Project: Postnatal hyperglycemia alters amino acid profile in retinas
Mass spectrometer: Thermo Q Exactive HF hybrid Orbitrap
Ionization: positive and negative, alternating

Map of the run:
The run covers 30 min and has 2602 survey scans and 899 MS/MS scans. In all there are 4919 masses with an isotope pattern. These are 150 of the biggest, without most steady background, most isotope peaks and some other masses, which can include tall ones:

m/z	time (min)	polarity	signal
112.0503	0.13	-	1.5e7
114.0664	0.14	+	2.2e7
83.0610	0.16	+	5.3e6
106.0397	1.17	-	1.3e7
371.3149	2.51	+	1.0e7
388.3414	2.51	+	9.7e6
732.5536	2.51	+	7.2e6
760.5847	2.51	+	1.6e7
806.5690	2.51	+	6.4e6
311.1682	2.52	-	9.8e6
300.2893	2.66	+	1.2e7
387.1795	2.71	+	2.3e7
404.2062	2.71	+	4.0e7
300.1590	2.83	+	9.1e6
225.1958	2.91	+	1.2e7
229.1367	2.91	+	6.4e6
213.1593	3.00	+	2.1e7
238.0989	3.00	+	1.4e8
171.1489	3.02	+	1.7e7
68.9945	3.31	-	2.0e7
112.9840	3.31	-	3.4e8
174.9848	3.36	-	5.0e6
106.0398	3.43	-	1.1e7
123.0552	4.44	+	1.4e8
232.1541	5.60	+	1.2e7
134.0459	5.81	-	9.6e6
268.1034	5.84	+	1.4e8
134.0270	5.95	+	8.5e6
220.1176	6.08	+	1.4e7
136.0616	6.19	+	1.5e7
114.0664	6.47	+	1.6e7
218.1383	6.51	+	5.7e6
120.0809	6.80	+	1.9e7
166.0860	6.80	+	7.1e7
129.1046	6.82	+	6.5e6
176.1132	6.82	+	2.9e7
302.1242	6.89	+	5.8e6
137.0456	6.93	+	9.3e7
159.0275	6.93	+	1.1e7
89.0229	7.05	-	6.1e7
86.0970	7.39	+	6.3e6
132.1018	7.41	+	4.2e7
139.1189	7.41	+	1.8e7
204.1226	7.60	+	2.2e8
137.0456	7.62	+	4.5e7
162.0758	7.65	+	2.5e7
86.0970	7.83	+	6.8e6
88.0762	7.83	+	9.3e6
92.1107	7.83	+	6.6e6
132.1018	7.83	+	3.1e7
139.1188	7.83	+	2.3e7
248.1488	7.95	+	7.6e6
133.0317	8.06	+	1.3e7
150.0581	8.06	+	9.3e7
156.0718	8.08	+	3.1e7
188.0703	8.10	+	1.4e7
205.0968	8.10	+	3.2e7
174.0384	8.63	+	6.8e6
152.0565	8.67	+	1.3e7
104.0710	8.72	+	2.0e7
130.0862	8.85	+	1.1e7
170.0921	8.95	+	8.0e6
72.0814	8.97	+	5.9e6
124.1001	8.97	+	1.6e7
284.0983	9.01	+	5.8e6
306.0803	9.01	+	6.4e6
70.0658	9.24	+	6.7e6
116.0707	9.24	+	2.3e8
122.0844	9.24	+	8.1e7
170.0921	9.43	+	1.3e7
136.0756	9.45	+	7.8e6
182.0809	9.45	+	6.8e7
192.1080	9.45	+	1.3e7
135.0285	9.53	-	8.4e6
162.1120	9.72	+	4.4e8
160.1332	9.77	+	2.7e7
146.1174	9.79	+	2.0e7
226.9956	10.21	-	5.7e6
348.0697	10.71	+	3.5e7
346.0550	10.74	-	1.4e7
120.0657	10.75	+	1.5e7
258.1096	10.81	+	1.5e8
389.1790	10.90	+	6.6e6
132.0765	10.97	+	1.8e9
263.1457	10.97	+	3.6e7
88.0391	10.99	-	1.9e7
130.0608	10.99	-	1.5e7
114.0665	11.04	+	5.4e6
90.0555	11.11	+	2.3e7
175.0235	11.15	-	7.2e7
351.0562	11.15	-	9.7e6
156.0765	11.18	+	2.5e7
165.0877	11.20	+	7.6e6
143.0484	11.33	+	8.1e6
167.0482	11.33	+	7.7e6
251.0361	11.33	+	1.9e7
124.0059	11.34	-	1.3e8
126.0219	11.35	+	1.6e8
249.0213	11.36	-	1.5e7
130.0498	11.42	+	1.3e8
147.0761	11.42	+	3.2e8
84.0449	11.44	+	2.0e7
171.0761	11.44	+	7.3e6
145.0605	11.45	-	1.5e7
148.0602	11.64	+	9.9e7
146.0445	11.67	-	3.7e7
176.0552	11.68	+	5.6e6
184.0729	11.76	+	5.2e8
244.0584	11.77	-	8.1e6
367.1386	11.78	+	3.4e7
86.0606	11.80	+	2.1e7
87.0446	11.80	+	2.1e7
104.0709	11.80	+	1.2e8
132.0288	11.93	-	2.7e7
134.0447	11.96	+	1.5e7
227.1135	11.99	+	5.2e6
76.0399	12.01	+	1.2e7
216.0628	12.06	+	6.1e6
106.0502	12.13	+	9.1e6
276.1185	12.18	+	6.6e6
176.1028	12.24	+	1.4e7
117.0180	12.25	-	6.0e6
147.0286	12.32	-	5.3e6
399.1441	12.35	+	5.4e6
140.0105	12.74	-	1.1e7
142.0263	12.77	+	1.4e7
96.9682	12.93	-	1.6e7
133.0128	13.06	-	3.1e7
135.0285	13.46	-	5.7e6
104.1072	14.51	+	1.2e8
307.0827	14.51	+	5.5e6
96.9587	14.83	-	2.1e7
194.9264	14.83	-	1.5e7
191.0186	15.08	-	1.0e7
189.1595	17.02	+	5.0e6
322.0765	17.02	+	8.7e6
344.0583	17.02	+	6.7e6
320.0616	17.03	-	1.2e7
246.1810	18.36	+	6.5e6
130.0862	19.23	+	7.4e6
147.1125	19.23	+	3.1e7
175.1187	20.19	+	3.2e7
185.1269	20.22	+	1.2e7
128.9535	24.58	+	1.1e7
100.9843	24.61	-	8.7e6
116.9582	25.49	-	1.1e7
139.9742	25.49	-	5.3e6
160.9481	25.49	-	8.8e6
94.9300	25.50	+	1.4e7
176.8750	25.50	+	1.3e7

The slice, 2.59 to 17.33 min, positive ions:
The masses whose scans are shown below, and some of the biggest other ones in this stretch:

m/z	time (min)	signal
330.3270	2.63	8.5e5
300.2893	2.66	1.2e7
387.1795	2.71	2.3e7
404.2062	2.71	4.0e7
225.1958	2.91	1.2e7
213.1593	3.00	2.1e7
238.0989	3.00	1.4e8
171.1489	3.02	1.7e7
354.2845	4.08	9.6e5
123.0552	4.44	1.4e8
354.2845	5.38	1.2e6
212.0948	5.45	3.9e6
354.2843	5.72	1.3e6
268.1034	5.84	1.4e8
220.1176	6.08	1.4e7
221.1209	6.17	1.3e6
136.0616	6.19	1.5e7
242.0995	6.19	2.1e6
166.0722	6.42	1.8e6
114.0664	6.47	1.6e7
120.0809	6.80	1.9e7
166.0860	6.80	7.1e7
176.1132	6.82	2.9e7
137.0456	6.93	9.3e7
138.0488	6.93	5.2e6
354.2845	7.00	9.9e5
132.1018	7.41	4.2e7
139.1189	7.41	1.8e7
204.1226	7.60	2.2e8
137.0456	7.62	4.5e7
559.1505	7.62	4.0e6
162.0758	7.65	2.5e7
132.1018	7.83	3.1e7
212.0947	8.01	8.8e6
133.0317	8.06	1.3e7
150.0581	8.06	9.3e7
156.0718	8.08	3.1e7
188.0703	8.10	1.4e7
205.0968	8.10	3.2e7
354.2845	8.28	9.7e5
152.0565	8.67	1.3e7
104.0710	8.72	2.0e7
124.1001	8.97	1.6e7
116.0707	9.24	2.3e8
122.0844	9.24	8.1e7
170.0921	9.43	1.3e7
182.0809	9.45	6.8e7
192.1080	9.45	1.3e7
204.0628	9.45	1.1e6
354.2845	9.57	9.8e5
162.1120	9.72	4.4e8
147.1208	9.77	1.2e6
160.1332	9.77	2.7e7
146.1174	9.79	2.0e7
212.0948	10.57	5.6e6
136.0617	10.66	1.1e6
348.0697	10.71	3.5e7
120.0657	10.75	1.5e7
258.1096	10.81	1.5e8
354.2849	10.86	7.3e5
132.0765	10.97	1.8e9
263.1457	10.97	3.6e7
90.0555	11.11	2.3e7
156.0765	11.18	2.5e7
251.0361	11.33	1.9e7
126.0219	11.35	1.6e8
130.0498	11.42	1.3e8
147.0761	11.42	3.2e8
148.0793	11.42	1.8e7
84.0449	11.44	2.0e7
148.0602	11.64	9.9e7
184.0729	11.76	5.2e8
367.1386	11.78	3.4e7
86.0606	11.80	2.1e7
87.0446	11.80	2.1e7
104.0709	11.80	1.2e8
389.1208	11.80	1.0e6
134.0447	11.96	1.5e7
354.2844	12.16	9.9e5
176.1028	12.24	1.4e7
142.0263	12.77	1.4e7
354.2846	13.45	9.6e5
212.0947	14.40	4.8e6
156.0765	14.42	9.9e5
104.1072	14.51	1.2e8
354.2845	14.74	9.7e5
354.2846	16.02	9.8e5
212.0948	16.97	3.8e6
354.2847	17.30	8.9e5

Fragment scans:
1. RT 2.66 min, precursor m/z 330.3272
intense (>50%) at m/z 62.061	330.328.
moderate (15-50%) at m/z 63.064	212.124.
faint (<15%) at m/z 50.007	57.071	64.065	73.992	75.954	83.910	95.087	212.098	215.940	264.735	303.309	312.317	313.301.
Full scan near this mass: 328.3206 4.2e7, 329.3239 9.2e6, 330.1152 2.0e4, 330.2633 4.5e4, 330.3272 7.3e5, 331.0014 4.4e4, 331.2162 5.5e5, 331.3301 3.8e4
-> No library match. No confident formula. Precursor loses NH3 to 313.301. By mass alone: 62.061 C2H8NO+.

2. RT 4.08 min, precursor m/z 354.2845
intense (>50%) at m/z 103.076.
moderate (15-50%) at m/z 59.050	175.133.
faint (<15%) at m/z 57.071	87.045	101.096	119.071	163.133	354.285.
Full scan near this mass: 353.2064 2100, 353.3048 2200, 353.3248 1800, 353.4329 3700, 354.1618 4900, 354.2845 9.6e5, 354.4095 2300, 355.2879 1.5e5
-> Likely formula C17H36O6 ([M+NH4]+, ion C17H40NO6+). Likely class: Organooxygen compounds.
Ranked candidates for C17H36O6 [M+NH4]+:
CCCCOCCOCCOCOCCOCCOCCCC 0.42
something else 0.58
Peak formulas, by exact mass:
354.285 precursor
175.133 C9H19O3+
163.133 C8H19O3+ loss of C9H21NO3
119.071 C5H11O3+
103.076 C5H11O2+
87.045 C4H7O2+
59.050 C3H7O+

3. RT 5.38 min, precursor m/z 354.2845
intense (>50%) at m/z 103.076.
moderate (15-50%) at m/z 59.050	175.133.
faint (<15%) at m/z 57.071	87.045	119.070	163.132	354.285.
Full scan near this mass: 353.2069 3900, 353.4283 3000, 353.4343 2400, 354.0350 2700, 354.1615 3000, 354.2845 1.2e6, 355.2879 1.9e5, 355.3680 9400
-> Likely formula C17H36O6 ([M+NH4]+, ion C17H40NO6+). Likely class: Organooxygen compounds.
Ranked candidates for C17H36O6 [M+NH4]+:
CCCCOCCOCCOCOCCOCCOCCCC 0.42
something else 0.58
Peak formulas, by exact mass:
354.285 precursor
175.133 C9H19O3+
103.076 C5H11O2+
87.045 C4H7O2+
59.050 C3H7O+
57.071 C4H9+

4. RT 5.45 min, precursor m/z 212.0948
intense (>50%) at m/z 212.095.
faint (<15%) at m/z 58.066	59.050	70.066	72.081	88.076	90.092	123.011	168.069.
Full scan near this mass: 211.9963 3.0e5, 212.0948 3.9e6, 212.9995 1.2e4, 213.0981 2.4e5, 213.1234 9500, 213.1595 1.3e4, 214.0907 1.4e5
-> The ion is C7H18NO4S+. Likely class: Organic sulfonic acids and derivatives.
Peak formulas, by exact mass:
212.095 precursor
168.069 C5H14NO3S+ loss of C2H4O
123.011 C3H7O3S+ loss of C4H11NO
90.092 C4H12NO+ loss of C3H6O3S
88.076 C4H10NO+ loss of C3H8O3S
72.081 C4H10N+ loss of C3H8O4S
70.066 C4H8N+
59.050 C3H7O+ loss of C4H11NO3S
58.066 C3H8N+ loss of C4H10O4S

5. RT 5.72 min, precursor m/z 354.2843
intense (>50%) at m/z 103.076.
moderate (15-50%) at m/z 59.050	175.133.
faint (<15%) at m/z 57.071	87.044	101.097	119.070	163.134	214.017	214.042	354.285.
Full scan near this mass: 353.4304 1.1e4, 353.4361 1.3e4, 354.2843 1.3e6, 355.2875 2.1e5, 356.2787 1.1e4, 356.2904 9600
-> Likely formula C17H36O6 ([M+NH4]+, ion C17H40NO6+). Likely class: Organooxygen compounds.
Ranked candidates for C17H36O6 [M+NH4]+:
CCCCOCCOCCOCOCCOCCOCCCC 0.42
something else 0.58
Peak formulas, by exact mass:
354.285 precursor
175.133 C9H19O3+
103.076 C5H11O2+
101.097 C6H13O+
87.044 C4H7O2+
59.050 C3H7O+

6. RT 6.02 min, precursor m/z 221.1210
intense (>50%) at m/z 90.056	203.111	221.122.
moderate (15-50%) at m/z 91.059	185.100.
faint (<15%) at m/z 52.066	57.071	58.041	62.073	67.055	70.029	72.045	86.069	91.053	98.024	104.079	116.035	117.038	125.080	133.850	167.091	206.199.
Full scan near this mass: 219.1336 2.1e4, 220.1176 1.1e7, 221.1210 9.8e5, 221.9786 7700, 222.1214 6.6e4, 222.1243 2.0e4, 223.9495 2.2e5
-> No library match. No confident formula. Precursor loses H2O to 203.111, 2 H2O to 185.100.

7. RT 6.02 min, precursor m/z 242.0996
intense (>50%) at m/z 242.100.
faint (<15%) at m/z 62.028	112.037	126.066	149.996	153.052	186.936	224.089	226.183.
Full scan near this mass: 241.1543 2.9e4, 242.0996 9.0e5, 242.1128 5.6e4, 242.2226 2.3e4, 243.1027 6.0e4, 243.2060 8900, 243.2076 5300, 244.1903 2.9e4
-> [M+Na]+ of C9H17NO5; best candidate, uncertain: pantothenic acid, CC(C)(CO)C(O)C(=O)NCCC(=O)O.
Ranked candidates for C9H17NO5 [M+Na]+:
pantothenic acid, CC(C)(CO)C(O)C(=O)NCCC(=O)O 0.66
CC(C)(CO)C(O)C(=O)OCCC(N)=O 0.05
3-[(2,4-dihydroxy-4-methylpentanoyl)amino]propanoic acid, CC(C)(O)CC(O)C(=O)NCCC(=O)O 0.04
something else 0.25
Peak formulas, by exact mass:
242.100 precursor
153.052 C6H10NaO3+ loss of C3H7NO2
112.037 C3H7NNaO2+ loss of C6H10O3

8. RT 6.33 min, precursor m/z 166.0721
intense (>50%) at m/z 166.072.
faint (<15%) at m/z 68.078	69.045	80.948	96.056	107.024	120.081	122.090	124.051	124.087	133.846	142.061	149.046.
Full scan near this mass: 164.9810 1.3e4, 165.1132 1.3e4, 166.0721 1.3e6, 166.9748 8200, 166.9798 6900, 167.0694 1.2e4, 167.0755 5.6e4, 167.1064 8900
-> [M+H]+ of C6H7N5O; best candidate, uncertain: 7-MeG, Cn1cnc2nc(N)nc(O)c21. Likely class: Imidazopyrimidines.
Ranked candidates for C6H7N5O [M+H]+:
7-MeG, Cn1cnc2nc(N)nc(O)c21 0.66
9-Methylguanine, Cn1cnc2c(O)nc(N)nc21 0.06
something else 0.28
Peak formulas, by exact mass:
166.072 precursor
149.046 C6H5N4O+ loss of NH3
124.051 C5H6N3O+ loss of CH2N2
107.024 C5H3N2O+ loss of CH5N3
96.056 C4H6N3+ loss of C2H2N2O
69.045 C3H5N2+ loss of C3H3N3O

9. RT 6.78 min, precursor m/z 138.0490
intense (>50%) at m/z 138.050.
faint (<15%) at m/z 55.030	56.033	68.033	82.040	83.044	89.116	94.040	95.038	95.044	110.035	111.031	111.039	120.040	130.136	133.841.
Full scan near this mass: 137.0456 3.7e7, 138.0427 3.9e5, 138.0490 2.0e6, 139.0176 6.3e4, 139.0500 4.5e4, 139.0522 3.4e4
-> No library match. No confident formula. Precursor loses H2O to 120.040, HCN to 111.039, HNCO to 95.044.

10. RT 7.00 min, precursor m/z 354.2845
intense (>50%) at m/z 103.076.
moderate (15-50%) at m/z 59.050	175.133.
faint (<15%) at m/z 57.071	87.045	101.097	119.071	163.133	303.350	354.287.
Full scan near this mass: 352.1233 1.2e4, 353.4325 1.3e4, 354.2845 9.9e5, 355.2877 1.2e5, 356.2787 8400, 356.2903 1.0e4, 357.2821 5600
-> Likely formula C17H36O6 ([M+NH4]+, ion C17H40NO6+). Likely class: Organooxygen compounds.
Ranked candidates for C17H36O6 [M+NH4]+:
CCCCOCCOCCOCOCCOCCOCCCC 0.42
something else 0.58
Peak formulas, by exact mass:
354.287 precursor
175.133 C9H19O3+
103.076 C5H11O2+
87.045 C4H7O2+
59.050 C3H7O+
57.071 C4H9+

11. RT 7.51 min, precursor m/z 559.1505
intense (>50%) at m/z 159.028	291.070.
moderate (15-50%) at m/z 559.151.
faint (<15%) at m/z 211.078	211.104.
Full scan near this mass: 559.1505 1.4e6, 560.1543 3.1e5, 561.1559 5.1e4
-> The ion is C20H24N8NaO10+. Another ion of the same compound would help confirm this.
Peak formulas, by exact mass:
559.151 precursor
159.028 C5H4N4NaO+

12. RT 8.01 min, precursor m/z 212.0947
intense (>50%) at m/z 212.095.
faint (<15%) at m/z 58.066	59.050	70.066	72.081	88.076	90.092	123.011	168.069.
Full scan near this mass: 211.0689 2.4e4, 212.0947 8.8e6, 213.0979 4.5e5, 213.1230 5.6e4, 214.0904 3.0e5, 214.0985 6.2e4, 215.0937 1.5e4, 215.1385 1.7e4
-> The ion is C7H18NO4S+. Likely class: Organic sulfonic acids and derivatives.
Peak formulas, by exact mass:
212.095 precursor
168.069 C5H14NO3S+ loss of C2H4O
123.011 C3H7O3S+ loss of C4H11NO
90.092 C4H12NO+ loss of C3H6O3S
88.076 C4H10NO+ loss of C3H8O3S
72.081 C4H10N+ loss of C3H8O4S
70.066 C4H8N+
59.050 C3H7O+ loss of C4H11NO3S
58.066 C3H8N+ loss of C4H10O4S

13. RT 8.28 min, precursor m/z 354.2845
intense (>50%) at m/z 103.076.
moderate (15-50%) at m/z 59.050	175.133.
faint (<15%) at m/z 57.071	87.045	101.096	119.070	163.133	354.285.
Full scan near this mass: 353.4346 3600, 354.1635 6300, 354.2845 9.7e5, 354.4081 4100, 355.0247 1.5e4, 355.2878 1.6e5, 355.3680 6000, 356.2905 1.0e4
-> Likely formula C17H36O6 ([M+NH4]+, ion C17H40NO6+). Likely class: Organooxygen compounds.
Ranked candidates for C17H36O6 [M+NH4]+:
CCCCOCCOCCOCOCCOCCOCCCC 0.42
something else 0.58
Peak formulas, by exact mass:
354.285 precursor
175.133 C9H19O3+
103.076 C5H11O2+
87.045 C4H7O2+
59.050 C3H7O+

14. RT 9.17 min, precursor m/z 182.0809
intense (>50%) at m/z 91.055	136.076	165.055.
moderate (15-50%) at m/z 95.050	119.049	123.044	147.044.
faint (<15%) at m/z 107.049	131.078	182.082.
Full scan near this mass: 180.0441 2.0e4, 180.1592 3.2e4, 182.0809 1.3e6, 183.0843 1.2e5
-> [M+H]+, C9H11NO3, NC(Cc1ccc(O)cc1)C(=O)O, Tyrosine [level 2]. Compound class: Organic acids and derivatives > Carboxylic acids and derivatives.
Peak formulas, by exact mass:
182.082 precursor
165.055 C9H9O3+ loss of NH3
147.044 C9H7O2+ loss of H2O + NH3
136.076 C8H10NO+ loss of CH2O2
123.044 C7H7O2+ loss of C2H5NO
119.049 C8H7O+ loss of CH5NO2
107.049 C7H7O+ loss of C2H5NO2
95.050 C6H7O+ loss of C3H5NO2
91.055 C7H7+ loss of C2H5NO3

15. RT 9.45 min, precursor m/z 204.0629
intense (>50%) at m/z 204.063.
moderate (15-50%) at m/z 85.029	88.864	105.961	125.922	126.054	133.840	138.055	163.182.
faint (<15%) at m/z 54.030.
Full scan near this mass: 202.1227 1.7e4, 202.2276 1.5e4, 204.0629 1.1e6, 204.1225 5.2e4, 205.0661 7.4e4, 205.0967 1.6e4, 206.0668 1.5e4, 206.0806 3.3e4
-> This mass peaks at the same time as that of scan 14, and together they fit one molecule, C9H11NO3, as [M+H]+ there and [M+Na]+ here. So this ion is probably C9H11NNaO3+.

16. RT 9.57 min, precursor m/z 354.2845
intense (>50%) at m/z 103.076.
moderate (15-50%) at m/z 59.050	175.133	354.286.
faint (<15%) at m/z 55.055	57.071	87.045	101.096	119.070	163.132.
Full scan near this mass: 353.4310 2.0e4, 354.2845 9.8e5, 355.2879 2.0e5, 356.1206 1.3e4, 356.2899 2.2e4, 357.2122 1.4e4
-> Likely formula C17H36O6 ([M+NH4]+, ion C17H40NO6+). Likely class: Organooxygen compounds.
Ranked candidates for C17H36O6 [M+NH4]+:
CCCCOCCOCCOCOCCOCCOCCCC 0.42
something else 0.58
Peak formulas, by exact mass:
354.286 precursor
175.133 C9H19O3+
103.076 C5H11O2+
87.045 C4H7O2+
59.050 C3H7O+

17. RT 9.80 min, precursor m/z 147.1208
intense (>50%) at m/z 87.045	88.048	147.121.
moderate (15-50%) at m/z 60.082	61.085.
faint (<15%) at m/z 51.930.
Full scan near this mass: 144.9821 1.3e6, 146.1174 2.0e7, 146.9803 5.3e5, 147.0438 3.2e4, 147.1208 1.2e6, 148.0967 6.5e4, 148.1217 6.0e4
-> The ion is C7H16NO2+. What was isolated is the M+1 isotope of that ion.

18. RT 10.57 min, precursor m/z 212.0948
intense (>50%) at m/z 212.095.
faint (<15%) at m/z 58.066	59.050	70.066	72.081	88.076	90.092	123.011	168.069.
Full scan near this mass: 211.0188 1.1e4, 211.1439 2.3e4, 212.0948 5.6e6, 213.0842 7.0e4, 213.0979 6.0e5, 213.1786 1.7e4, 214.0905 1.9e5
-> The ion is C7H18NO4S+.
Peak formulas, by exact mass:
212.095 precursor
168.069 C5H14NO3S+ loss of C2H4O
123.011 C3H7O3S+ loss of C4H11NO
90.092 C4H12NO+ loss of C3H6O3S
88.076 C4H10NO+ loss of C3H8O3S
72.081 C4H10N+ loss of C3H8O4S
70.066 C4H8N+
59.050 C3H7O+ loss of C4H11NO3S
58.066 C3H8N+ loss of C4H10O4S

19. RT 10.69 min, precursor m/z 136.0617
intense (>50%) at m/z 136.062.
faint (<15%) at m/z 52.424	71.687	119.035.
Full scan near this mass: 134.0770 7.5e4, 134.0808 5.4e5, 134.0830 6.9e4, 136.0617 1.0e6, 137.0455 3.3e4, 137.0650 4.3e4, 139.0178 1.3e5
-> The ion is C5H6N5+. Likely class: Imidazopyrimidines. A better scan would help confirm this.
Peak formulas, by exact mass:
136.062 precursor
119.035 C5H3N4+ loss of NH3

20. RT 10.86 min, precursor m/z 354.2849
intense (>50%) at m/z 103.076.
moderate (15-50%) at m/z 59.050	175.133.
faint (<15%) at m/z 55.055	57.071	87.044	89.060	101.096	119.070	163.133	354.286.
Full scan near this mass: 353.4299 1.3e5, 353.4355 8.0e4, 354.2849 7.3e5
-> Likely formula C17H36O6 ([M+NH4]+, ion C17H40NO6+). Likely class: Organooxygen compounds.
Ranked candidates for C17H36O6 [M+NH4]+:
CCCCOCCOCCOCOCCOCCOCCCC 0.42
something else 0.58
Peak formulas, by exact mass:
354.286 precursor
175.133 C9H19O3+
163.133 C8H19O3+ loss of C9H21NO3
103.076 C5H11O2+
87.044 C4H7O2+
59.050 C3H7O+

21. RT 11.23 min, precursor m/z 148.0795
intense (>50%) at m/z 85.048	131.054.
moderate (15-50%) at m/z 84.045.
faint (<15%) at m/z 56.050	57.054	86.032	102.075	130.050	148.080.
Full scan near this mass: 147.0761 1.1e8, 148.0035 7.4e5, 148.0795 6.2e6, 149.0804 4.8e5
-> The ion is C5H11N2O3+. What was isolated is the M+1 isotope of that ion.

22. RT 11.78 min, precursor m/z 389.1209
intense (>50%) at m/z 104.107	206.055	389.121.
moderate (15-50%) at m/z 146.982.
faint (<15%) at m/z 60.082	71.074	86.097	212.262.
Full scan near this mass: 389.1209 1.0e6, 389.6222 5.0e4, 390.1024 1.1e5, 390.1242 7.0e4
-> [2M+Na]+ of C5H14NO4P, probably Phosphocholine, C[N+](C)(C)CCOP(=O)([O-])O. Another ion of the same compound would help confirm this.
Peak formulas, by exact mass:
389.121 precursor
206.055 C5H14NNaO4P+ loss of C5H14NO4P
104.107 C5H14NO+ choline
86.097 C5H12N+

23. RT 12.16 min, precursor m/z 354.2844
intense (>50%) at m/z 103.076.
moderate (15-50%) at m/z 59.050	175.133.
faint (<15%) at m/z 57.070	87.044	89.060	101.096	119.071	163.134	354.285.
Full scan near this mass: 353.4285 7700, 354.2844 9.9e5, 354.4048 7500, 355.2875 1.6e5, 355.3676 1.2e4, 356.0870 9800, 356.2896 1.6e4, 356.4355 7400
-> Likely formula C17H36O6 ([M+NH4]+, ion C17H40NO6+). Likely class: Organooxygen compounds.
Ranked candidates for C17H36O6 [M+NH4]+:
CCCCOCCOCCOCOCCOCCOCCCC 0.42
something else 0.58
Peak formulas, by exact mass:
354.285 precursor
175.133 C9H19O3+
103.076 C5H11O2+
87.044 C4H7O2+
59.050 C3H7O+

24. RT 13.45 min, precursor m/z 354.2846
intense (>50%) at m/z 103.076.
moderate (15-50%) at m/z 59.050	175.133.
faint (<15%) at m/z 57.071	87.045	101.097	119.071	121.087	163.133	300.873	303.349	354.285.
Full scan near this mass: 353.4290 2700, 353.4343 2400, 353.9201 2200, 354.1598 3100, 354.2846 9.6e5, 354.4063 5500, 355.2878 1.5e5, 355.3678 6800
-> Likely formula C17H36O6 ([M+NH4]+, ion C17H40NO6+). Likely class: Organooxygen compounds.
Ranked candidates for C17H36O6 [M+NH4]+:
CCCCOCCOCCOCOCCOCCOCCCC 0.42
something else 0.58
Peak formulas, by exact mass:
354.285 precursor
175.133 C9H19O3+
103.076 C5H11O2+
87.045 C4H7O2+
59.050 C3H7O+

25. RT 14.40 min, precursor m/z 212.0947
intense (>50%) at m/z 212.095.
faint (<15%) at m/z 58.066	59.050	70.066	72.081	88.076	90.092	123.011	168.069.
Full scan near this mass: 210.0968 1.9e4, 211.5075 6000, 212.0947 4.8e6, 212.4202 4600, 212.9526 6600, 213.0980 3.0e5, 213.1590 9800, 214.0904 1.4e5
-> The ion is C7H18NO4S+. Likely class: Organic sulfonic acids and derivatives.
Peak formulas, by exact mass:
212.095 precursor
168.069 C5H14NO3S+ loss of C2H4O
123.011 C3H7O3S+ loss of C4H11NO
90.092 C4H12NO+ loss of C3H6O3S
88.076 C4H10NO+ loss of C3H8O3S
72.081 C4H10N+ loss of C3H8O4S
70.066 C4H8N+
59.050 C3H7O+ loss of C4H11NO3S
58.066 C3H8N+ loss of C4H10O4S

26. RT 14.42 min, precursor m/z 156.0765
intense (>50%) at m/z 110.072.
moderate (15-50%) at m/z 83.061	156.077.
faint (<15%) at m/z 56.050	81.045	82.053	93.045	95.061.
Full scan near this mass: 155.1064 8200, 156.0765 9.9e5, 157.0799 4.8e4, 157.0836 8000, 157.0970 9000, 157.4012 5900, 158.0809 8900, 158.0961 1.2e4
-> Level 2: histidine | C6H9N3O2 | [M+H]+ | C(c1cnc[nH]1)C(N)C(=O)O. Compound class: Organic acids and derivatives / Carboxylic acids and derivatives.
Peak formulas, by exact mass:
156.077 precursor
110.072 C5H8N3+ histidine immonium
95.061 C5H7N2+ loss of CH3NO2
93.045 C5H5N2+ loss of CH5NO2
83.061 C4H7N2+ (*Cc1cnc[nH]1)
81.045 C4H5N2+ (*Cc1cnc[nH]1)
56.050 C3H6N+ loss of C3H4N2O2

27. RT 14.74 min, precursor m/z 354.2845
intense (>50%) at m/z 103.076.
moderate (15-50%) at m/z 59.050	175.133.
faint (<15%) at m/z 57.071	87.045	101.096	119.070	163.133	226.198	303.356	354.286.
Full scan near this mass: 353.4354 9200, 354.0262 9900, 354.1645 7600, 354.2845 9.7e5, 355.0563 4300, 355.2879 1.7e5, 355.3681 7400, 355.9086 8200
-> Likely formula C17H36O6 ([M+NH4]+, ion C17H40NO6+). Likely class: Organooxygen compounds.
Ranked candidates for C17H36O6 [M+NH4]+:
CCCCOCCOCCOCOCCOCCOCCCC 0.42
something else 0.58
Peak formulas, by exact mass:
354.286 precursor
175.133 C9H19O3+
103.076 C5H11O2+
87.045 C4H7O2+
59.050 C3H7O+

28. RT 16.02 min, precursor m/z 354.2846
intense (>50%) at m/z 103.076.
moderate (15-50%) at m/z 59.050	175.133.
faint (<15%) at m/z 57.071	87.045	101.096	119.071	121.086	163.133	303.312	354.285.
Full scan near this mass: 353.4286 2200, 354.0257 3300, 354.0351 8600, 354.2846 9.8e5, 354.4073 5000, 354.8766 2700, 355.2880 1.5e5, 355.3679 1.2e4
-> Likely formula C17H36O6 ([M+NH4]+, ion C17H40NO6+). Likely class: Organooxygen compounds.
Ranked candidates for C17H36O6 [M+NH4]+:
CCCCOCCOCCOCOCCOCCOCCCC 0.42
something else 0.58
Peak formulas, by exact mass:
354.285 precursor
175.133 C9H19O3+
103.076 C5H11O2+
87.045 C4H7O2+
59.050 C3H7O+

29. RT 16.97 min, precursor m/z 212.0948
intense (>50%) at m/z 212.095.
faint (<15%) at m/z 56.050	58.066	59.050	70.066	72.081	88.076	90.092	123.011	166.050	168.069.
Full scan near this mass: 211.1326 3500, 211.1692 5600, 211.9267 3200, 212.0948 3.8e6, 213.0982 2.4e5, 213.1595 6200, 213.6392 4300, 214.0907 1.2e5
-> The ion is C7H18NO4S+. Likely class: Organic sulfonic acids and derivatives.
Peak formulas, by exact mass:
212.095 precursor
168.069 C5H14NO3S+ loss of C2H4O
123.011 C3H7O3S+ loss of C4H11NO
90.092 C4H12NO+ loss of C3H6O3S
88.076 C4H10NO+ loss of C3H8O3S
72.081 C4H10N+ loss of C3H8O4S
70.066 C4H8N+
59.050 C3H7O+ loss of C4H11NO3S
58.066 C3H8N+ loss of C4H10O4S
56.050 C3H6N+

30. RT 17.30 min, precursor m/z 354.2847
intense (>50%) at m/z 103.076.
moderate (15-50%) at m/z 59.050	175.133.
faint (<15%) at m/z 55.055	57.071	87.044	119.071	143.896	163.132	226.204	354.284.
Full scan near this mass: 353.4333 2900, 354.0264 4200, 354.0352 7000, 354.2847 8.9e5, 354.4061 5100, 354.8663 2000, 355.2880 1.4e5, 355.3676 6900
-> Likely formula C17H36O6 ([M+NH4]+, ion C17H40NO6+). Likely class: Organooxygen compounds.
Ranked candidates for C17H36O6 [M+NH4]+:
CCCCOCCOCCOCOCCOCCOCCCC 0.42
something else 0.58
Peak formulas, by exact mass:
354.284 precursor
175.133 C9H19O3+
103.076 C5H11O2+
87.044 C4H7O2+
59.050 C3H7O+
57.071 C4H9+

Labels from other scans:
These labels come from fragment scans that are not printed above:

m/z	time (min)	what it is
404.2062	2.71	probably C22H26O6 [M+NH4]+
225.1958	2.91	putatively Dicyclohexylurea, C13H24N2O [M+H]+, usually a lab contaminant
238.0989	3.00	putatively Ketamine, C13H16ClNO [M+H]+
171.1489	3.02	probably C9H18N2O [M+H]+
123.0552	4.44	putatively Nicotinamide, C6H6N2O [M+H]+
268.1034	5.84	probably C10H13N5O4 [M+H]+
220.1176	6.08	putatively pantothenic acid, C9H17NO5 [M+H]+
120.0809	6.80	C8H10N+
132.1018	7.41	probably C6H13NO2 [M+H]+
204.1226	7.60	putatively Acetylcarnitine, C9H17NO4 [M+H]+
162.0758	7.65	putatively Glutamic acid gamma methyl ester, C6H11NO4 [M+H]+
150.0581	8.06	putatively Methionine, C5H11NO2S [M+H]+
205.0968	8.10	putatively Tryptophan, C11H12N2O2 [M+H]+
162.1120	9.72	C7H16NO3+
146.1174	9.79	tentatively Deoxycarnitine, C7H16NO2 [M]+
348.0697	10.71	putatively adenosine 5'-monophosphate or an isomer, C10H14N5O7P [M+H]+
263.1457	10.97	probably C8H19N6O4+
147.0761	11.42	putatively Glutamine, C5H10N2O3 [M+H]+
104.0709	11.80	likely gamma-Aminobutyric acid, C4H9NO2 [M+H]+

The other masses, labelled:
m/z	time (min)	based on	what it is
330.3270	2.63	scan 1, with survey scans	probably an isotope peak of 328.3206
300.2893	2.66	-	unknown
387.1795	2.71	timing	probably [M+H]+ of the molecule that gives 404.2062 (C22H26O6)
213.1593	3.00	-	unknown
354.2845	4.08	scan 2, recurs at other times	probably C17H36O6 [M+NH4]+ (perhaps background, or a peak's tail)
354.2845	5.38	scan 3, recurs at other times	probably C17H36O6 [M+NH4]+ (perhaps background, or a peak's tail)
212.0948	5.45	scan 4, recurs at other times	C7H18NO4S+ (perhaps background, or a peak's tail)
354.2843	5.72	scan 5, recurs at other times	probably C17H36O6 [M+NH4]+ (perhaps background, or a peak's tail)
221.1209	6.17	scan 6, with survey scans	probably an isotope peak of 220.1176
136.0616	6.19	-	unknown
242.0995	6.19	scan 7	tentatively pantothenic acid, C9H17NO5 [M+Na]+
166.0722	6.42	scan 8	tentatively 7-MeG, C6H7N5O [M+H]+
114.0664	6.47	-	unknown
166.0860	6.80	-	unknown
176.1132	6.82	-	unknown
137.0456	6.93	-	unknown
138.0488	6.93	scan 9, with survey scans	probably an isotope peak of 137.0456
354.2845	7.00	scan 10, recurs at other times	probably C17H36O6 [M+NH4]+ (perhaps background, or a peak's tail)
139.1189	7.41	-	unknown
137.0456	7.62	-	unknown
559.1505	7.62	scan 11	probably C20H24N8NaO10+
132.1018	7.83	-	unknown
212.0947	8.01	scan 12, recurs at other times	C7H18NO4S+ (perhaps background, or a peak's tail)
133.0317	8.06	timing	probably [M+H-NH3]+ of the molecule that gives 150.0581 (putatively Methionine)
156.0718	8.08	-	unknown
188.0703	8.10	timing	probably [M+H-NH3]+ of the molecule that gives 205.0968 (putatively Tryptophan)
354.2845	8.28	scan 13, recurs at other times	probably C17H36O6 [M+NH4]+ (perhaps background, or a peak's tail)
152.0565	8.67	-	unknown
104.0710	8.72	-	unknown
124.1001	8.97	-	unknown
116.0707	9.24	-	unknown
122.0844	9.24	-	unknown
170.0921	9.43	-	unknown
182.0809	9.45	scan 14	putatively Tyrosine, C9H11NO3 [M+H]+
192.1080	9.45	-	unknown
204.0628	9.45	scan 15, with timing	probably [M+Na]+ of the molecule that gives 182.0809 (putatively Tyrosine)
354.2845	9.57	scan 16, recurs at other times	probably C17H36O6 [M+NH4]+ (perhaps background, or a peak's tail)
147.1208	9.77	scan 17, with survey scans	probably an isotope peak of 146.1174
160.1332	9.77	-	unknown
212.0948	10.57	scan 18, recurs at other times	C7H18NO4S+ (perhaps background, or a peak's tail)
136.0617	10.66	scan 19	probably C5H6N5+
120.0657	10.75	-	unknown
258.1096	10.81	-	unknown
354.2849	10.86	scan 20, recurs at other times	probably C17H36O6 [M+NH4]+ (perhaps background, or a peak's tail)
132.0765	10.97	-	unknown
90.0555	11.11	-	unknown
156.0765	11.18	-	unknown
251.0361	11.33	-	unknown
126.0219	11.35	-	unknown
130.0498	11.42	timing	probably [M+H-NH3]+ of the molecule that gives 147.0761 (putatively Glutamine)
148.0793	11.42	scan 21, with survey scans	probably an isotope peak of 147.0761
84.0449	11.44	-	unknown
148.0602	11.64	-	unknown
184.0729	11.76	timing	probably [M+H]+ of the molecule that gives 389.1208 (likely Phosphocholine)
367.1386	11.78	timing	probably [2M+H]+ of the molecule that gives 389.1208 (likely Phosphocholine)
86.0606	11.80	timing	probably [M+H-H2O]+ of the molecule that gives 104.0709 (likely gamma-Aminobutyric acid)
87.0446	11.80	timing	probably [M+H-NH3]+ of the molecule that gives 104.0709 (likely gamma-Aminobutyric acid)
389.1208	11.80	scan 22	likely Phosphocholine, C5H14NO4P [2M+Na]+
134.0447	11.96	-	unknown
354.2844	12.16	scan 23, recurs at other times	probably C17H36O6 [M+NH4]+ (perhaps background, or a peak's tail)
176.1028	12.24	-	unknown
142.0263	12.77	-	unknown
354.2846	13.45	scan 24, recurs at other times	probably C17H36O6 [M+NH4]+ (perhaps background, or a peak's tail)
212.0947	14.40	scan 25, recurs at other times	C7H18NO4S+ (perhaps background, or a peak's tail)
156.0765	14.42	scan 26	putatively histidine, C6H9N3O2 [M+H]+
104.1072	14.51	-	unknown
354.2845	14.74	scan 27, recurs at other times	probably C17H36O6 [M+NH4]+ (perhaps background, or a peak's tail)
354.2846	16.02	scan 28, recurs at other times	probably C17H36O6 [M+NH4]+ (perhaps background, or a peak's tail)
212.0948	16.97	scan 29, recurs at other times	C7H18NO4S+ (perhaps background, or a peak's tail)
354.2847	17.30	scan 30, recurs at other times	probably C17H36O6 [M+NH4]+ (perhaps background, or a peak's tail)

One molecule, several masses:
- At 2.71 min, 2 masses probably come from one molecule, C22H26O6: 404.2062 [M+NH4]+ and 387.1795 [M+H]+.
- At 8.06 min, 2 masses probably come from one molecule, putatively Methionine (C5H11NO2S): 150.0581 [M+H]+ and 133.0317 [M+H-NH3]+.
- At 8.10 min, 2 masses probably come from one molecule, putatively Tryptophan (C11H12N2O2): 205.0968 [M+H]+ and 188.0703 [M+H-NH3]+.
- At 9.45 min, 2 masses probably come from one molecule, putatively Tyrosine (C9H11NO3): 182.0809 [M+H]+ and 204.0628 [M+Na]+.
- At 11.42 min, 2 masses probably come from one molecule, putatively Glutamine (C5H10N2O3): 147.0761 [M+H]+ and 130.0498 [M+H-NH3]+.
- At 11.80 min, 3 masses probably come from one molecule, likely gamma-Aminobutyric acid (C4H9NO2): 104.0709 [M+H]+, 86.0606 [M+H-H2O]+ and 87.0446 [M+H-NH3]+.
- At 11.80 min, 3 masses probably come from one molecule, likely Phosphocholine (C5H14NO4P): 389.1208 [2M+Na]+, 184.0729 [M+H]+ and 367.1386 [2M+H]+.